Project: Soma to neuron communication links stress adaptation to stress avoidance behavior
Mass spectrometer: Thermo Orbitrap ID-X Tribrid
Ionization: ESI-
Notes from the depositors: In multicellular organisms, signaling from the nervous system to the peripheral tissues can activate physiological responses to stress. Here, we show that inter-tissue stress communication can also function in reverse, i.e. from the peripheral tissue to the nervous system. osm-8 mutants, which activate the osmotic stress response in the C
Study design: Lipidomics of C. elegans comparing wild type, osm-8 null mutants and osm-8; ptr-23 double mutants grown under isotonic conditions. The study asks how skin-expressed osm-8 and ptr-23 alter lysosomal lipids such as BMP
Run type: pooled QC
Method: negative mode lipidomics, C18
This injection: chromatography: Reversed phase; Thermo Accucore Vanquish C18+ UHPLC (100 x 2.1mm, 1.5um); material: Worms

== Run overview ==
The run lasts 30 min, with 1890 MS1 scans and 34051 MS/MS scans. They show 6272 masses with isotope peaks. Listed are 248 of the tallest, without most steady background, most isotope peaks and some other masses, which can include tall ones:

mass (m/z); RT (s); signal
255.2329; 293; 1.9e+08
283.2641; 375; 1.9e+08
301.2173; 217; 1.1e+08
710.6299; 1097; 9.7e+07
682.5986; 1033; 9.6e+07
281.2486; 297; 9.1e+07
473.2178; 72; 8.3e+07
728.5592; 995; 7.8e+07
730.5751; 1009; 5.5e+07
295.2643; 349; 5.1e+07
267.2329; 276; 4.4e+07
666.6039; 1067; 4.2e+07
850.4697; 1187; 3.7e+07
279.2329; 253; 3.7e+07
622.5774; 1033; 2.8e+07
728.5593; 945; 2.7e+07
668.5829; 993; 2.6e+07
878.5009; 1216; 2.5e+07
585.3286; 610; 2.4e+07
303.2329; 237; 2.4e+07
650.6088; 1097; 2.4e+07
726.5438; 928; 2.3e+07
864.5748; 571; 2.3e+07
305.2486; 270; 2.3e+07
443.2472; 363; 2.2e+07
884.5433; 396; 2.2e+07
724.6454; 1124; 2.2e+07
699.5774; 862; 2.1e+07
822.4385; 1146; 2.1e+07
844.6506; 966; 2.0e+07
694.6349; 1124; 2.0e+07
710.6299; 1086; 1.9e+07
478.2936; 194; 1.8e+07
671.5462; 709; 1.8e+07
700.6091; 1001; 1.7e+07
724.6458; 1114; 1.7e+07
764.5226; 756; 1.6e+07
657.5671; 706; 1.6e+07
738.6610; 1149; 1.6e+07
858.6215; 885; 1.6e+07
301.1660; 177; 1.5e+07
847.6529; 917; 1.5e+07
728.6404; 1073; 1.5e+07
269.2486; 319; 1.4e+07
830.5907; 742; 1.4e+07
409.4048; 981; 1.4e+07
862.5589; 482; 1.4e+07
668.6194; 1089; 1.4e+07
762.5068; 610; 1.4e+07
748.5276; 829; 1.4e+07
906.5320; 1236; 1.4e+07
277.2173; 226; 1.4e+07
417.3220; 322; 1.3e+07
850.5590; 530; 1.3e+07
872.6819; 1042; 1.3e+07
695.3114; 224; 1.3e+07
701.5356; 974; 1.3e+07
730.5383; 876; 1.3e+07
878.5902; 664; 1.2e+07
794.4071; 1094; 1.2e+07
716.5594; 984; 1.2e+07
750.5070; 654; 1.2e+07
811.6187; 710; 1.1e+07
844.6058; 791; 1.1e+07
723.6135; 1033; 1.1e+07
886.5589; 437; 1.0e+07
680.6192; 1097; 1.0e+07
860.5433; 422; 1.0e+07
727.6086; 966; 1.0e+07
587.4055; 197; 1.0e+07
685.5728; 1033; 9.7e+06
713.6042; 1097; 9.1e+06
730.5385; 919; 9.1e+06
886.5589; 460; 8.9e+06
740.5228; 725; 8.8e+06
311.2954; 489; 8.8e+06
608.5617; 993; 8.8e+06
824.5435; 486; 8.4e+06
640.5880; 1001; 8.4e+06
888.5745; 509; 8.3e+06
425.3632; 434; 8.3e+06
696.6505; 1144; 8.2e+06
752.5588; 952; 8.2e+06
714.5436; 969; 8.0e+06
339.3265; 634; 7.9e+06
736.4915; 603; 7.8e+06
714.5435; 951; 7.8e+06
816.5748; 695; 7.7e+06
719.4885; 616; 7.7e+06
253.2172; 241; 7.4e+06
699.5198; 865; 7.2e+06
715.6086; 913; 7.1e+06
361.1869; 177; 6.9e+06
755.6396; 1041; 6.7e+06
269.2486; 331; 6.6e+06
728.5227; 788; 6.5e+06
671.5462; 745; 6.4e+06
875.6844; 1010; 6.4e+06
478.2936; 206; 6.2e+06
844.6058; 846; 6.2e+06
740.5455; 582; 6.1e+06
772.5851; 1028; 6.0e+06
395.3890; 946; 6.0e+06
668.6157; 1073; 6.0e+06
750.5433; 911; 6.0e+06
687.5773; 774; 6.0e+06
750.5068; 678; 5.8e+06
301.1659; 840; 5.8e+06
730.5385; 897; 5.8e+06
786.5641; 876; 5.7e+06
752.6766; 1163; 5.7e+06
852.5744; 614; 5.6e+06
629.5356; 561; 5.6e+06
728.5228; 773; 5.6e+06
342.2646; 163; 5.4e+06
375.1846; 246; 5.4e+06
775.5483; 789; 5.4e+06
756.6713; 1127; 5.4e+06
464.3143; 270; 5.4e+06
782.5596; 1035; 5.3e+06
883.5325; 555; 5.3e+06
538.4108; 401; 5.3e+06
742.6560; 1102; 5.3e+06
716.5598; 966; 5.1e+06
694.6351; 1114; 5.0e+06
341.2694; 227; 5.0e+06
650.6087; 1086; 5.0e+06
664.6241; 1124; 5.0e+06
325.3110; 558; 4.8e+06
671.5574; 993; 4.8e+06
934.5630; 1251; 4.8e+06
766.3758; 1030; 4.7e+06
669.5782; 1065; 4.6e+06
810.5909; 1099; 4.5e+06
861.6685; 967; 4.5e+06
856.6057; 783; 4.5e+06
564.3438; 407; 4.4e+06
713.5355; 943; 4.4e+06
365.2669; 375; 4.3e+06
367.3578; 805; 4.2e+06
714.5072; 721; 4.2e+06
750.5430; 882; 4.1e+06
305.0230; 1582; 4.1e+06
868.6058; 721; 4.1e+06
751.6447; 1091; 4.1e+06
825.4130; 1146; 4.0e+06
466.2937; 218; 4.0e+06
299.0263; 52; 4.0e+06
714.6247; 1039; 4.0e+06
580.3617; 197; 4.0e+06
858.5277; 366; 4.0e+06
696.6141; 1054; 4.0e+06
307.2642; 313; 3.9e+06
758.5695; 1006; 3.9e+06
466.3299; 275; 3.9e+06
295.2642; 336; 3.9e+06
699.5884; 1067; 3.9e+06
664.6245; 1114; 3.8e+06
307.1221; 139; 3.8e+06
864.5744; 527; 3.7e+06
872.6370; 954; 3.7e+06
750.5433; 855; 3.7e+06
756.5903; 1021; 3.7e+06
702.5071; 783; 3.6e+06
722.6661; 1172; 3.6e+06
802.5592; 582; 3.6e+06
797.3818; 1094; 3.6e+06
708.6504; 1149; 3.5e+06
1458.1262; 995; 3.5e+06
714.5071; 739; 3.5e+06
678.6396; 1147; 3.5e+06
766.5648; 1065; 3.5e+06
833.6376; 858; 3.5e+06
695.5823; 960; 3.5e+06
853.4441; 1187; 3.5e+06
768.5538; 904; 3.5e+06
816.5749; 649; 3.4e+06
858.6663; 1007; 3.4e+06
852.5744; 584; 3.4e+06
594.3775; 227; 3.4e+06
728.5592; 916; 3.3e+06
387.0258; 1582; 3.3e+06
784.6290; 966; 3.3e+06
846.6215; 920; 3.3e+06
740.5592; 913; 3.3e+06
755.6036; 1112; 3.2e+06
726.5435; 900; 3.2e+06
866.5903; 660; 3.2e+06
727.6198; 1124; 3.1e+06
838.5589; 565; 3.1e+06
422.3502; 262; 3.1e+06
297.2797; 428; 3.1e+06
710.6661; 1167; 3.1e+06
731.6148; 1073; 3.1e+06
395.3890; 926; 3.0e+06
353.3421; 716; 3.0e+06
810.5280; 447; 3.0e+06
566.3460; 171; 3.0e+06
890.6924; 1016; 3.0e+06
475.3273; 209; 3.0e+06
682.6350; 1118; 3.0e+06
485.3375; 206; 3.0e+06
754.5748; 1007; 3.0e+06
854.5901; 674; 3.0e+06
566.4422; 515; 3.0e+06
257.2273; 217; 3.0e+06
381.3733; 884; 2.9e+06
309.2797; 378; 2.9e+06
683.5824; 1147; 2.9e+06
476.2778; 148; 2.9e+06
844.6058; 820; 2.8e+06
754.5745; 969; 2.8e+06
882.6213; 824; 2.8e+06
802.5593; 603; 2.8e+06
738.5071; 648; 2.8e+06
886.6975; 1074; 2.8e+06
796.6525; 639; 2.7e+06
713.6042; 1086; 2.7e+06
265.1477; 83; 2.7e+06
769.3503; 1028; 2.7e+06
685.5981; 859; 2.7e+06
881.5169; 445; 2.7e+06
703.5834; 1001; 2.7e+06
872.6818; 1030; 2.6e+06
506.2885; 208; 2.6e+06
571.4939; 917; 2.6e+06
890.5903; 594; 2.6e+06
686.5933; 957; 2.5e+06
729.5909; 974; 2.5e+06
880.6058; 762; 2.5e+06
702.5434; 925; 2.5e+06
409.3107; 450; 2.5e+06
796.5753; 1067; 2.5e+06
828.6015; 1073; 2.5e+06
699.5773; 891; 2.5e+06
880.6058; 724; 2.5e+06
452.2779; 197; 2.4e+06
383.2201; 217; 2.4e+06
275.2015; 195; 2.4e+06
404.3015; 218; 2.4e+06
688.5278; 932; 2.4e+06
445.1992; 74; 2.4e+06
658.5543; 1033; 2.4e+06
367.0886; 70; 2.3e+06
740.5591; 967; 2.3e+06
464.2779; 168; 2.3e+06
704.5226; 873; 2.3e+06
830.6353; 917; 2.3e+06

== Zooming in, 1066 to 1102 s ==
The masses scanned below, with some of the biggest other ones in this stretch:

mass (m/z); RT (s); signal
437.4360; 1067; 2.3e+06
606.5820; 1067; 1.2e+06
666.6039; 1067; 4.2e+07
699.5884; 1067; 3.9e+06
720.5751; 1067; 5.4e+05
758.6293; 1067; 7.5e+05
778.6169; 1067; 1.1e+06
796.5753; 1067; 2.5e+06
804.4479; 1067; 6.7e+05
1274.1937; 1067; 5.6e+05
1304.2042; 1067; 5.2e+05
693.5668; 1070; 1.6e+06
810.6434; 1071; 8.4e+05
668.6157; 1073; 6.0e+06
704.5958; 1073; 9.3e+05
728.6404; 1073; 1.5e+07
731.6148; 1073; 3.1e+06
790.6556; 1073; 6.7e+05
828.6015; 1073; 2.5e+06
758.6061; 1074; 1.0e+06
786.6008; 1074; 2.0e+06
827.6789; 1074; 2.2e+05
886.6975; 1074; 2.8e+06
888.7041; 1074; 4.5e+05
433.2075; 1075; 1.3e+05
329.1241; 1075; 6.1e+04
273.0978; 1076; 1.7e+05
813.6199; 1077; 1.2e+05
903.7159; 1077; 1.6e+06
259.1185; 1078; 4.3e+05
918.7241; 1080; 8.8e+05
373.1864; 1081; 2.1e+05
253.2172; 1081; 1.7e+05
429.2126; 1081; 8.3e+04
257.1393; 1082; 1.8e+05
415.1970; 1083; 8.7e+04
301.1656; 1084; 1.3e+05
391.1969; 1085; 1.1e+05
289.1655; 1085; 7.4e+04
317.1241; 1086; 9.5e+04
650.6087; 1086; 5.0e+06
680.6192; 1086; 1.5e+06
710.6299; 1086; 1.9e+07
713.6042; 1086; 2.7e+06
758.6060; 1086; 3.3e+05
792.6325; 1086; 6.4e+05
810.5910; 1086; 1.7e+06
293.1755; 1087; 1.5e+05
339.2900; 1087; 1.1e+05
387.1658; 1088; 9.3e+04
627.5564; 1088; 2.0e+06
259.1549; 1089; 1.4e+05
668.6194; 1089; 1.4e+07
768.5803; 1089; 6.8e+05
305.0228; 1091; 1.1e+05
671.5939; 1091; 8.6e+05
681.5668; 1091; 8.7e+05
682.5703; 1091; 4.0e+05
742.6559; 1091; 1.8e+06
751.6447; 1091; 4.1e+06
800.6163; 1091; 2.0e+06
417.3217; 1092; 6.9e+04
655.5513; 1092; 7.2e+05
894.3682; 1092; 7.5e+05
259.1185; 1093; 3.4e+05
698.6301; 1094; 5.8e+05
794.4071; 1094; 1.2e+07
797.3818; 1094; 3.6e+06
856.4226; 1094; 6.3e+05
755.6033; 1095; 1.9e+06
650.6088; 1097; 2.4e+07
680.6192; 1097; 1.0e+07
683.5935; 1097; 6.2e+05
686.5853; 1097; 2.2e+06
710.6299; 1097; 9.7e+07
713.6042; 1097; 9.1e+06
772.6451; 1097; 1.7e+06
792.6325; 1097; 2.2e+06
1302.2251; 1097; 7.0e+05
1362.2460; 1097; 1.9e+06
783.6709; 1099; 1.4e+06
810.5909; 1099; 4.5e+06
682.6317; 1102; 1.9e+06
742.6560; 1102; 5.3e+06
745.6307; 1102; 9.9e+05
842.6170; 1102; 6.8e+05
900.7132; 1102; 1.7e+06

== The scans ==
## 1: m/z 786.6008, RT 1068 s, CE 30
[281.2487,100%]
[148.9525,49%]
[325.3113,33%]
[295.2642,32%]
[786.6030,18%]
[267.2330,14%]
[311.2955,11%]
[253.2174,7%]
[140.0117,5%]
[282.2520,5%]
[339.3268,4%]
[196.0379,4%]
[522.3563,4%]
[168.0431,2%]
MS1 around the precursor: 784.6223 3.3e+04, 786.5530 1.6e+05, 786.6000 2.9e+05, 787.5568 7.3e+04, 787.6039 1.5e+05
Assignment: Level 3: PE 18:1_21:0 | C44H86NO8P | [M-H]-.
Peak formulas, by exact mass: 140.0117 = C2H7NO4P-; 148.9525 = C2NO5P-•; 253.2174 = C16H29O2-; 267.2330 = C17H31O2-; 281.2487 = C18H33O2-; 295.2642 = C19H35O2-; 311.2955 = C20H39O2-; 325.3113 = C21H41O2-; 339.3268 = C22H43O2-; 786.6030 = C44H85NO8P- (precursor)

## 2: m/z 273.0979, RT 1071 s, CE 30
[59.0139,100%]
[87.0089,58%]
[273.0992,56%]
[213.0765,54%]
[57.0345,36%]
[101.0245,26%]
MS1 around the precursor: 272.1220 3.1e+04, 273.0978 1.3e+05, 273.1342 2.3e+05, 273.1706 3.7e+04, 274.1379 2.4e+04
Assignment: Composition C12H17O7-; not identified further.
Peak formulas, by exact mass: 57.0345 = C3H5O-; 59.0139 = C2H3O2-; 87.0089 = C3H3O3-; 101.0245 = C4H5O3-; 213.0765 = C10H13O5- (loss of C2H4O2); 273.0992 = C12H17O7- (precursor)

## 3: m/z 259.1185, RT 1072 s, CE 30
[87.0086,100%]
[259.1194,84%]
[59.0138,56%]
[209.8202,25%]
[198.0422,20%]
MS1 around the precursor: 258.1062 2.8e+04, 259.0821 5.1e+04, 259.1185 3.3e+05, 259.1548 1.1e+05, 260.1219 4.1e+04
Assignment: Composition C12H19O6-; not identified further.
Peak formulas, by exact mass: 59.0138 = C2H3O2-; 87.0086 = C3H3O3-; 259.1194 = C12H19O6- (precursor)

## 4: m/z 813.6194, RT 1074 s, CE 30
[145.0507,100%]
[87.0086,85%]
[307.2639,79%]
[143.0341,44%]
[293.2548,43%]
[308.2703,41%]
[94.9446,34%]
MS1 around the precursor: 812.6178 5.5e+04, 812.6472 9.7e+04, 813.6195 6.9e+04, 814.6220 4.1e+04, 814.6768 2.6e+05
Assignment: Tentative composition C46H87NO8P-.

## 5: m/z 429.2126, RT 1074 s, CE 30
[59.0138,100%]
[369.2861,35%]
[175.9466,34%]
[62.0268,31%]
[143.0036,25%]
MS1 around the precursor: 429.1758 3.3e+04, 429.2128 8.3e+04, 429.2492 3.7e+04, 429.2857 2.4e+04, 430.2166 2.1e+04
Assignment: Tentative composition C21H33O9-. A better scan would help confirm this. Some main peaks are unassigned, so the spectrum may be mixed. The spectrum may be mixed.

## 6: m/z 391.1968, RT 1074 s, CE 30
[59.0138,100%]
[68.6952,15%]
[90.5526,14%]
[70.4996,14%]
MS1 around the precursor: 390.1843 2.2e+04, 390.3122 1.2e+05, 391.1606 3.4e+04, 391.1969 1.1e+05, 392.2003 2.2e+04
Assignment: Tentative composition C18H31O9-. A better scan would help confirm this.
Peak formulas, by exact mass: 59.0138 = C2H3O2-

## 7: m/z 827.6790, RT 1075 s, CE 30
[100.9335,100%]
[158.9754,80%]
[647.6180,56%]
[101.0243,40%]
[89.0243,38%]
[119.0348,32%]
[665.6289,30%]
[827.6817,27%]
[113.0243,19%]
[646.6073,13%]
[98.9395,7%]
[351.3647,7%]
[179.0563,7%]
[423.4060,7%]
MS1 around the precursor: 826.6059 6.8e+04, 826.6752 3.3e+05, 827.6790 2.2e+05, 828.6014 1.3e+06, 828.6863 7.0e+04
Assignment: Tentative composition C48H92NO9-. What was isolated is the M+1 isotope of that ion.

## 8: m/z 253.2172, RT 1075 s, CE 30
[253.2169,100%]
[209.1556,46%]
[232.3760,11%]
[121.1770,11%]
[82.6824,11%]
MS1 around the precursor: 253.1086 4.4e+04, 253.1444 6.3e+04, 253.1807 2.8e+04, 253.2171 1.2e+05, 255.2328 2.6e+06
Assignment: Ion C16H29O2-, likely [M-H]- of C16H30O2; structure open. A better scan would help confirm this. The spectrum may be mixed.
Peak formulas, by exact mass: 209.1556 = C13H21O2- (loss of C3H8); 253.2169 = C16H29O2- (precursor)

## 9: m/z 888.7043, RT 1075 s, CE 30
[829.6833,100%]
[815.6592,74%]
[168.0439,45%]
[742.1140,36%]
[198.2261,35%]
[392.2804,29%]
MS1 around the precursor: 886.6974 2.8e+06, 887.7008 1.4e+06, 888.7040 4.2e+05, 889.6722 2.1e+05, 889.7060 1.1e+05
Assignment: Tentative composition C50H96NO11-. What was isolated is the M+2 isotope of that ion.

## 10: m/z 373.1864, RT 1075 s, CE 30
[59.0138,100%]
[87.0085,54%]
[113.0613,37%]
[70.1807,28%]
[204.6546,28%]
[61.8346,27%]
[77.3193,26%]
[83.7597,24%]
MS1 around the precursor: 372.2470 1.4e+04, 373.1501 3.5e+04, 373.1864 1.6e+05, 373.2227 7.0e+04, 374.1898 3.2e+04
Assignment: Composition C18H29O8-; not identified further.
Peak formulas, by exact mass: 59.0138 = C2H3O2-; 87.0085 = C3H3O3-; 113.0613 = C6H9O2-

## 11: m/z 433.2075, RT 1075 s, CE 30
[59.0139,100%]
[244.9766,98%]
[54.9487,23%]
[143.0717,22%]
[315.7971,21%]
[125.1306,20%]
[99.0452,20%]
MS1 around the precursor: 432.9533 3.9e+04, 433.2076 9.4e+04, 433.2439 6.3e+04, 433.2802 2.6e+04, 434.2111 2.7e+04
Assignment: Tentative composition C20H33O10-. A better scan would help confirm this. Some main peaks are unassigned, so the spectrum may be mixed. The spectrum may be mixed.

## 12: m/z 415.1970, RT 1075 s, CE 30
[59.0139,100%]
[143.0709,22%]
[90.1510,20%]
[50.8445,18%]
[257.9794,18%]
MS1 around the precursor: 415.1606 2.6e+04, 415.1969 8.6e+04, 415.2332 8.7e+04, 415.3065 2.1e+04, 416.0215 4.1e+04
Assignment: Tentative composition C20H31O9-. The spectrum may be mixed.
Peak formulas, by exact mass: 59.0139 = C2H3O2-; 143.0709 = C7H11O3-

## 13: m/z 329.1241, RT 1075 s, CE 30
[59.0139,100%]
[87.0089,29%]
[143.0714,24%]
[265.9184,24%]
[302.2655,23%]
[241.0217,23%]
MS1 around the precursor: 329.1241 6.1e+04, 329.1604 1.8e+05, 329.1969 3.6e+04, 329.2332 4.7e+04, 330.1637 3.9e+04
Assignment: Tentative composition C15H21O8-. A better scan would help confirm this. The spectrum may be mixed.
Peak formulas, by exact mass: 59.0139 = C2H3O2-; 87.0089 = C3H3O3-; 143.0714 = C7H11O3-

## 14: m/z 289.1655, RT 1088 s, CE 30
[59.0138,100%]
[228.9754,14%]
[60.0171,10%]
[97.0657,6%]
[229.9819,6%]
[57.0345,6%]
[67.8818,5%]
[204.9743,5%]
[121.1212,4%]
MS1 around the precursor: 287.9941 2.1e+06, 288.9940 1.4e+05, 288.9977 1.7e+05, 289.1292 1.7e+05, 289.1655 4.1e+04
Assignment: Tentative composition C14H25O6-. Another ion of the same compound would help confirm this. The spectrum may be mixed.
Peak formulas, by exact mass: 57.0345 = C3H5O-; 59.0138 = C2H3O2-; 97.0657 = C6H9O-

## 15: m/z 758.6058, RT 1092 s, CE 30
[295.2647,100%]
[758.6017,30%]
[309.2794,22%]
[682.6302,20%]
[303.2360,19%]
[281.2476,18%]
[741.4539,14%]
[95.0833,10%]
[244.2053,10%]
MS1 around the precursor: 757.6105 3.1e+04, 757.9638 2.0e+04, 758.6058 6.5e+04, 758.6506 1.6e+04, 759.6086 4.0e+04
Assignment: Composition C43H85NO7P-; not identified further. Likely class: Glycerophospholipids.
Peak formulas, by exact mass: 281.2476 = C18H33O2-; 295.2647 = C19H35O2-; 309.2794 = C20H37O2-; 758.6017 = C43H85NO7P- (precursor)

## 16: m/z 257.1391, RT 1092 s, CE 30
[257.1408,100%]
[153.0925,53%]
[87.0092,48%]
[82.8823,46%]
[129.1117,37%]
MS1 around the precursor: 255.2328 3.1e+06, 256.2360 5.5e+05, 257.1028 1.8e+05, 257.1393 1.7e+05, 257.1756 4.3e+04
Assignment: Composition C13H21O5-; not identified further.
Peak formulas, by exact mass: 87.0092 = C3H3O3-; 153.0925 = C9H13O2-; 257.1408 = C13H21O5- (precursor)

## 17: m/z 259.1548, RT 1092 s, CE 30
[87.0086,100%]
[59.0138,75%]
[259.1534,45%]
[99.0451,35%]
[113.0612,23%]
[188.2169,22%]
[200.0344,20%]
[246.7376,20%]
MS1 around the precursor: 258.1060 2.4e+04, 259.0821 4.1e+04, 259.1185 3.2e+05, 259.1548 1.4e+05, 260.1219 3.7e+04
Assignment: Composition C13H23O5-; not identified further.
Peak formulas, by exact mass: 59.0138 = C2H3O2-; 87.0086 = C3H3O3-; 99.0451 = C5H7O2-; 113.0612 = C6H9O2-; 259.1534 = C13H23O5- (precursor)

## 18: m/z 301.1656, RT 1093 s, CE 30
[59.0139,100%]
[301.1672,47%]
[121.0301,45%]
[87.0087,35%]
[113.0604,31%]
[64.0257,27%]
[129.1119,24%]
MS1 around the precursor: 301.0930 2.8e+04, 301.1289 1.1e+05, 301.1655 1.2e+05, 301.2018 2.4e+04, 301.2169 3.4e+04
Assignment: Composition C15H25O6-; not identified further.
Peak formulas, by exact mass: 59.0139 = C2H3O2-; 87.0087 = C3H3O3-; 113.0604 = C6H9O2-; 121.0301 = C7H5O2-; 301.1672 = C15H25O6- (precursor)

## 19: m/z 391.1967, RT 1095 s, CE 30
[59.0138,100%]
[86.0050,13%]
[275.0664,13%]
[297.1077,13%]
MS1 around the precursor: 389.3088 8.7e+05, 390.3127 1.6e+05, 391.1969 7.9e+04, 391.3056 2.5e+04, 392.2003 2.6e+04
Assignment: Tentative composition C18H31O9-. A better scan would help confirm this.
Peak formulas, by exact mass: 59.0138 = C2H3O2-

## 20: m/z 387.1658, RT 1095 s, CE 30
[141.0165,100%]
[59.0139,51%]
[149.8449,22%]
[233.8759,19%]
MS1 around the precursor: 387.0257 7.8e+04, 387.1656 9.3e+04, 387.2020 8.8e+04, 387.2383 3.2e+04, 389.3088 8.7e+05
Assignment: Composition C18H27O9-; not identified further. A better scan would help confirm this. Some main peaks are unassigned, so the spectrum may be mixed. The spectrum may be mixed.

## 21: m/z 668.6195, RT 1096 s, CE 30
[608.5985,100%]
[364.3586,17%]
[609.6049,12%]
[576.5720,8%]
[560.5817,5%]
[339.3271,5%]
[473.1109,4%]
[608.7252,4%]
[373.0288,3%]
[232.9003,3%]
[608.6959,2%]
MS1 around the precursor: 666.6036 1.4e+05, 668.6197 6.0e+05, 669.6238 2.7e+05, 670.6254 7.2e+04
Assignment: [M+CH3COO]- of Cer 39:0;O2, C39H79NO3.
Peak formulas, by exact mass: 339.3271 = C22H43O2-; 364.3586 = C24H46NO-; 576.5720 = C38H74NO2- (loss of C3H8O3); 608.5985 = C39H78NO3- (loss of C2H4O2)

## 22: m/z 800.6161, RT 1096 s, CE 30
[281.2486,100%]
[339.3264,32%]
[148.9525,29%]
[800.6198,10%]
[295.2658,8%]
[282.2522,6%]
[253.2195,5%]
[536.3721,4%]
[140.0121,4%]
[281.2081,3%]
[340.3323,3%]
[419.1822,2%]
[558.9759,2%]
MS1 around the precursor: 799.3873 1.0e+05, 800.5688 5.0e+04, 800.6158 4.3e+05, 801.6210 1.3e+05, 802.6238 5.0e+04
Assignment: PE 18:1_22:0, C45H88NO8P, [M-H]-; phosphatidylethanolamine by its class-specific fragments.
Peak formulas, by exact mass: 148.9525 = C2NO5P-•; 281.2486 = C18H33O2-; 339.3264 = C22H43O2-; 536.3721 = C27H55NO7P-; 800.6198 = C45H87NO8P- (precursor)

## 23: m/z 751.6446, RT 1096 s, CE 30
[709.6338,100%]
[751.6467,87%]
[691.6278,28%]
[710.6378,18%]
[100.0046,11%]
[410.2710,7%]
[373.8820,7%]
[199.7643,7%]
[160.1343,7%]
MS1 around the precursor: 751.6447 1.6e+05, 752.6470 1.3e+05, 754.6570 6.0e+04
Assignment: Tentative composition C46H87O7-. A better scan would help confirm this.
Peak formulas, by exact mass: 709.6338 = C44H85O6- (loss of C2H2O); 751.6467 = C46H87O7- (precursor)

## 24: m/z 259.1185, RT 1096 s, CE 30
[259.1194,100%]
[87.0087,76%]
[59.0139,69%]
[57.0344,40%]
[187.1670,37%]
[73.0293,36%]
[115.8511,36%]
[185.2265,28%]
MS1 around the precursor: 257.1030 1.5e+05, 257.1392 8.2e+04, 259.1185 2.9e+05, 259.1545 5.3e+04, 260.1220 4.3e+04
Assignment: Composition C12H19O6-; not identified further.
Peak formulas, by exact mass: 57.0344 = C3H5O-; 59.0139 = C2H3O2-; 73.0293 = C3H5O2-; 87.0087 = C3H3O3-; 259.1194 = C12H19O6- (precursor)

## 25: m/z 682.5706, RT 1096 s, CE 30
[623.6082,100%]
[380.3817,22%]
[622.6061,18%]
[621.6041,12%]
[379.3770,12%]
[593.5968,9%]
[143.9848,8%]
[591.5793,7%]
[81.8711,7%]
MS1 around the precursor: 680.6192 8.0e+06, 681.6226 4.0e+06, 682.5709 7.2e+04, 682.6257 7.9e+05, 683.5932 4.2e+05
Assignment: Reads as inorganic or metal-containing ion. The spectrum may be mixed.

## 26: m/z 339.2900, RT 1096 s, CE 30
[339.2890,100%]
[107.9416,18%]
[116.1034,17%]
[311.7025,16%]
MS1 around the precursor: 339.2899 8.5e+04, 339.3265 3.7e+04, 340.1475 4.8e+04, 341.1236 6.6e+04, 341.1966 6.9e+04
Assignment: Tentative composition C21H39O3-.

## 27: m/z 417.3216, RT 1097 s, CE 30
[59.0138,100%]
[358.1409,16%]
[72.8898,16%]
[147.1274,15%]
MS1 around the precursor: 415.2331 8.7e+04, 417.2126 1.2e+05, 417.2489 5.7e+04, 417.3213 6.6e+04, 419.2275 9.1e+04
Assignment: Composition C23H45O6-; not identified further.
Peak formulas, by exact mass: 59.0138 = C2H3O2-

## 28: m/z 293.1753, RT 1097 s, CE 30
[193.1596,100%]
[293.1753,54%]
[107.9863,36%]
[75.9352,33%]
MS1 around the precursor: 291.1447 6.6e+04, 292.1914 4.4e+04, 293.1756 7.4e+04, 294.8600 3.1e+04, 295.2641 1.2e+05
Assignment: Ion C17H25O4-, likely [M-H]- of C17H26O4; structure open.
Peak formulas, by exact mass: 193.1596 = C13H21O-; 293.1753 = C17H25O4- (precursor)

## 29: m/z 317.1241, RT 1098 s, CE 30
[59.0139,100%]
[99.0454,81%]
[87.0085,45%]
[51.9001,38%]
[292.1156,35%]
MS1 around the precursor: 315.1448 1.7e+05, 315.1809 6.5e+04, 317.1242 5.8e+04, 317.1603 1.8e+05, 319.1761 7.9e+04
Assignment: Tentative composition C14H21O8-. The spectrum may be mixed.
Peak formulas, by exact mass: 59.0139 = C2H3O2-; 87.0085 = C3H3O3-; 99.0454 = C5H7O2-

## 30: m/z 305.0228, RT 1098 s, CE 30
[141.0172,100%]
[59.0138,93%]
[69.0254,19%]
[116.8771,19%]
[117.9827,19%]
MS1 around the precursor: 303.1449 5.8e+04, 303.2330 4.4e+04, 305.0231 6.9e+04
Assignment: Probably not a sample metabolite as such: salt cluster ion, C8H12O8Na3-. A better scan would help confirm this.

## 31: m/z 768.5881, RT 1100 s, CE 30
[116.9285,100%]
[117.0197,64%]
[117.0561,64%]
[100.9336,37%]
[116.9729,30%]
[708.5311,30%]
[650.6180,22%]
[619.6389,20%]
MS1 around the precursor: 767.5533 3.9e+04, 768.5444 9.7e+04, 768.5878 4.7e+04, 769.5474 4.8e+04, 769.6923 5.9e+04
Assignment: Formula: undetermined. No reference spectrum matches. The spectrum may be mixed.

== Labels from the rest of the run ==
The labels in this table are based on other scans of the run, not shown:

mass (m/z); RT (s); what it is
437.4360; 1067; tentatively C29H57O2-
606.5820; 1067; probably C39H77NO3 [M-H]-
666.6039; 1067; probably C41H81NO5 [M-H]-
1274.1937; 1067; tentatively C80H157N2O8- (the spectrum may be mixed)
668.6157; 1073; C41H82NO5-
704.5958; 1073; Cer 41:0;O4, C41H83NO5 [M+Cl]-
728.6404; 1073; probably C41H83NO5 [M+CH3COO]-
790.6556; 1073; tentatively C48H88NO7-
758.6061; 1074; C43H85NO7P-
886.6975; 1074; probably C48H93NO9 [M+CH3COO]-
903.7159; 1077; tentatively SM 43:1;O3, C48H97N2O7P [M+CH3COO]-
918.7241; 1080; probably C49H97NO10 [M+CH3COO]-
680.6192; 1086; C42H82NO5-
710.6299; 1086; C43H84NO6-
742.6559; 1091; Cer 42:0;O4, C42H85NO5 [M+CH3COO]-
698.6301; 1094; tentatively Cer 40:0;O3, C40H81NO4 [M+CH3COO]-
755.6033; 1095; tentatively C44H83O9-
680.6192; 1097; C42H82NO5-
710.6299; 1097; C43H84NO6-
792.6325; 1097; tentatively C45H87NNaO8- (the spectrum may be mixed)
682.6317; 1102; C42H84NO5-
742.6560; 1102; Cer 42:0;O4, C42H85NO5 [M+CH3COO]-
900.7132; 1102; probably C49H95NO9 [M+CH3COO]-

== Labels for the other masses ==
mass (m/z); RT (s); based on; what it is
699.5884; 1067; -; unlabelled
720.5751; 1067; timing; probably [M+CF3COO]- of the molecule that gives 606.5820 (C39H77NO3)
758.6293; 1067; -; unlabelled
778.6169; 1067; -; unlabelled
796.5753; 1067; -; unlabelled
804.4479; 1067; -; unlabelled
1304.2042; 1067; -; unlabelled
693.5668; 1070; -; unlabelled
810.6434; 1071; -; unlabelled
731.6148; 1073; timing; probably [M+NO3]- of the molecule that gives 704.5958 (Cer 41:0;O4)
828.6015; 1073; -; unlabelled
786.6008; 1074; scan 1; PE 18:1_21:0, C44H86NO8P [M-H]-
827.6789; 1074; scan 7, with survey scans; probably an isotope peak of 826.6755
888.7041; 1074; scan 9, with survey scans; probably an isotope peak of 886.6975
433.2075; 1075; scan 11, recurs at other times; tentatively C20H33O10- (the spectrum may be mixed) (perhaps background, or a peak's tail)
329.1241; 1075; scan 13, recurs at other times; tentatively C15H21O8- (the spectrum may be mixed) (perhaps background, or a peak's tail)
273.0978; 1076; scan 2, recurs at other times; C12H17O7- (perhaps background, or a peak's tail)
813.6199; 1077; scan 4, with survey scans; probably an isotope peak of 812.6166
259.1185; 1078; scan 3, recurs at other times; C12H19O6- (perhaps background, or a peak's tail)
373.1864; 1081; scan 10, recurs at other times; C18H29O8- (perhaps background, or a peak's tail)
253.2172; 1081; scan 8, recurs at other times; probably C16H30O2 [M-H]- (the spectrum may be mixed) (perhaps background, or a peak's tail)
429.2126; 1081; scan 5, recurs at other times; tentatively C21H33O9- (the spectrum may be mixed) (perhaps background, or a peak's tail)
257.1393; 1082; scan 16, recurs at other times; C13H21O5- (perhaps background, or a peak's tail)
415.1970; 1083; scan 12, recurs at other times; tentatively C20H31O9- (the spectrum may be mixed) (perhaps background, or a peak's tail)
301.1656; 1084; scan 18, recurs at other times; C15H25O6- (perhaps background, or a peak's tail)
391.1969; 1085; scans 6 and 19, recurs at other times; tentatively C18H31O9- (perhaps background, or a peak's tail)
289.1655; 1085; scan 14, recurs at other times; tentatively C14H25O6- (the spectrum may be mixed) (perhaps background, or a peak's tail)
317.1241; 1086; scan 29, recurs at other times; tentatively C14H21O8- (the spectrum may be mixed) (perhaps background, or a peak's tail)
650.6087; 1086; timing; probably [M-H]- of the molecule that gives 710.6299 (C41H81NO4)
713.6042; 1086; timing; probably [M+NO3]- of the molecule that gives 710.6299 (C41H81NO4)
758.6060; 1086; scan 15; C43H85NO7P-
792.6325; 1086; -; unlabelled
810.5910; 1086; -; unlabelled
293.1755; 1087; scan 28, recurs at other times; probably C17H26O4 [M-H]- (perhaps background, or a peak's tail)
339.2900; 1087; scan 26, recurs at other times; tentatively C21H39O3- (perhaps background, or a peak's tail)
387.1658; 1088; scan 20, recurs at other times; probably C18H27O9- (the spectrum may be mixed) (perhaps background, or a peak's tail)
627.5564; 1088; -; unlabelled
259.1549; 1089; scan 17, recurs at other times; C13H23O5- (perhaps background, or a peak's tail)
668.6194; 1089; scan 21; Cer 39:0;O2, C39H79NO3 [M+CH3COO]-
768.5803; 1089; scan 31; unlabelled
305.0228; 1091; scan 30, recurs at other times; probably a salt cluster ion (perhaps background, or a peak's tail)
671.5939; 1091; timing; probably [M+NO3]- of the molecule that gives 668.6194 (Cer 39:0;O2)
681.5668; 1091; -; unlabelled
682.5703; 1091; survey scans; probably an isotope peak of 681.5668
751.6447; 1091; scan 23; tentatively C46H87O7-
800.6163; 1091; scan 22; PE 18:1_22:0, C45H88NO8P [M-H]-
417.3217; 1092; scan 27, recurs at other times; C23H45O6- (perhaps background, or a peak's tail)
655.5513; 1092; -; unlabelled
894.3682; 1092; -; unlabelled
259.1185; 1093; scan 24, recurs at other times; C12H19O6- (perhaps background, or a peak's tail)
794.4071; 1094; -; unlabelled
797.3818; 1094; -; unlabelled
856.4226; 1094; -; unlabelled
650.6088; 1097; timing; probably [M-H]- of the molecule that gives 710.6299 (C41H81NO4)
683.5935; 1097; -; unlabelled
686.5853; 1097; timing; probably [M+Cl]- of the molecule that gives 710.6299 (C41H81NO4)
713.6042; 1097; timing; probably [M+NO3]- of the molecule that gives 710.6299 (C41H81NO4)
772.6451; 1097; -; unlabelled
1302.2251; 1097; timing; probably [2M-H]- of the molecule that gives 710.6299 (C41H81NO4)
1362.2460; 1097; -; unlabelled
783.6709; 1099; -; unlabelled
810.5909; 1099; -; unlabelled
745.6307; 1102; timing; probably [M+NO3]- of the molecule that gives 742.6560 (Cer 42:0;O4)
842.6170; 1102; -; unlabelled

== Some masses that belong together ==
- At 1067 s, 2 masses probably come from one molecule, C39H77NO3: 606.5820 [M-H]- and 720.5751 [M+CF3COO]-.
- At 1073 s, 2 masses probably come from one molecule, Cer 41:0;O4 (C41H83NO5): 704.5958 [M+Cl]- and 731.6148 [M+NO3]-.
- At 1086 s, 3 masses probably come from one molecule, C41H81NO4: 710.6299 [M+CH3COO]-, 650.6087 [M-H]- and 713.6042 [M+NO3]-.
- At 1089 s, 2 masses probably come from one molecule, Cer 39:0;O2 (C39H79NO3): 668.6194 [M+CH3COO]- and 671.5939 [M+NO3]-.
- At 1097 s, 5 masses probably come from one molecule, C41H81NO4: 710.6299 [M+CH3COO]-, 650.6088 [M-H]-, 686.5853 [M+Cl]-, 713.6042 [M+NO3]- and 1302.2251 [2M-H]-.
- At 1102 s, 2 masses probably come from one molecule, Cer 42:0;O4 (C42H85NO5): 742.6560 [M+CH3COO]- and 745.6307 [M+NO3]-.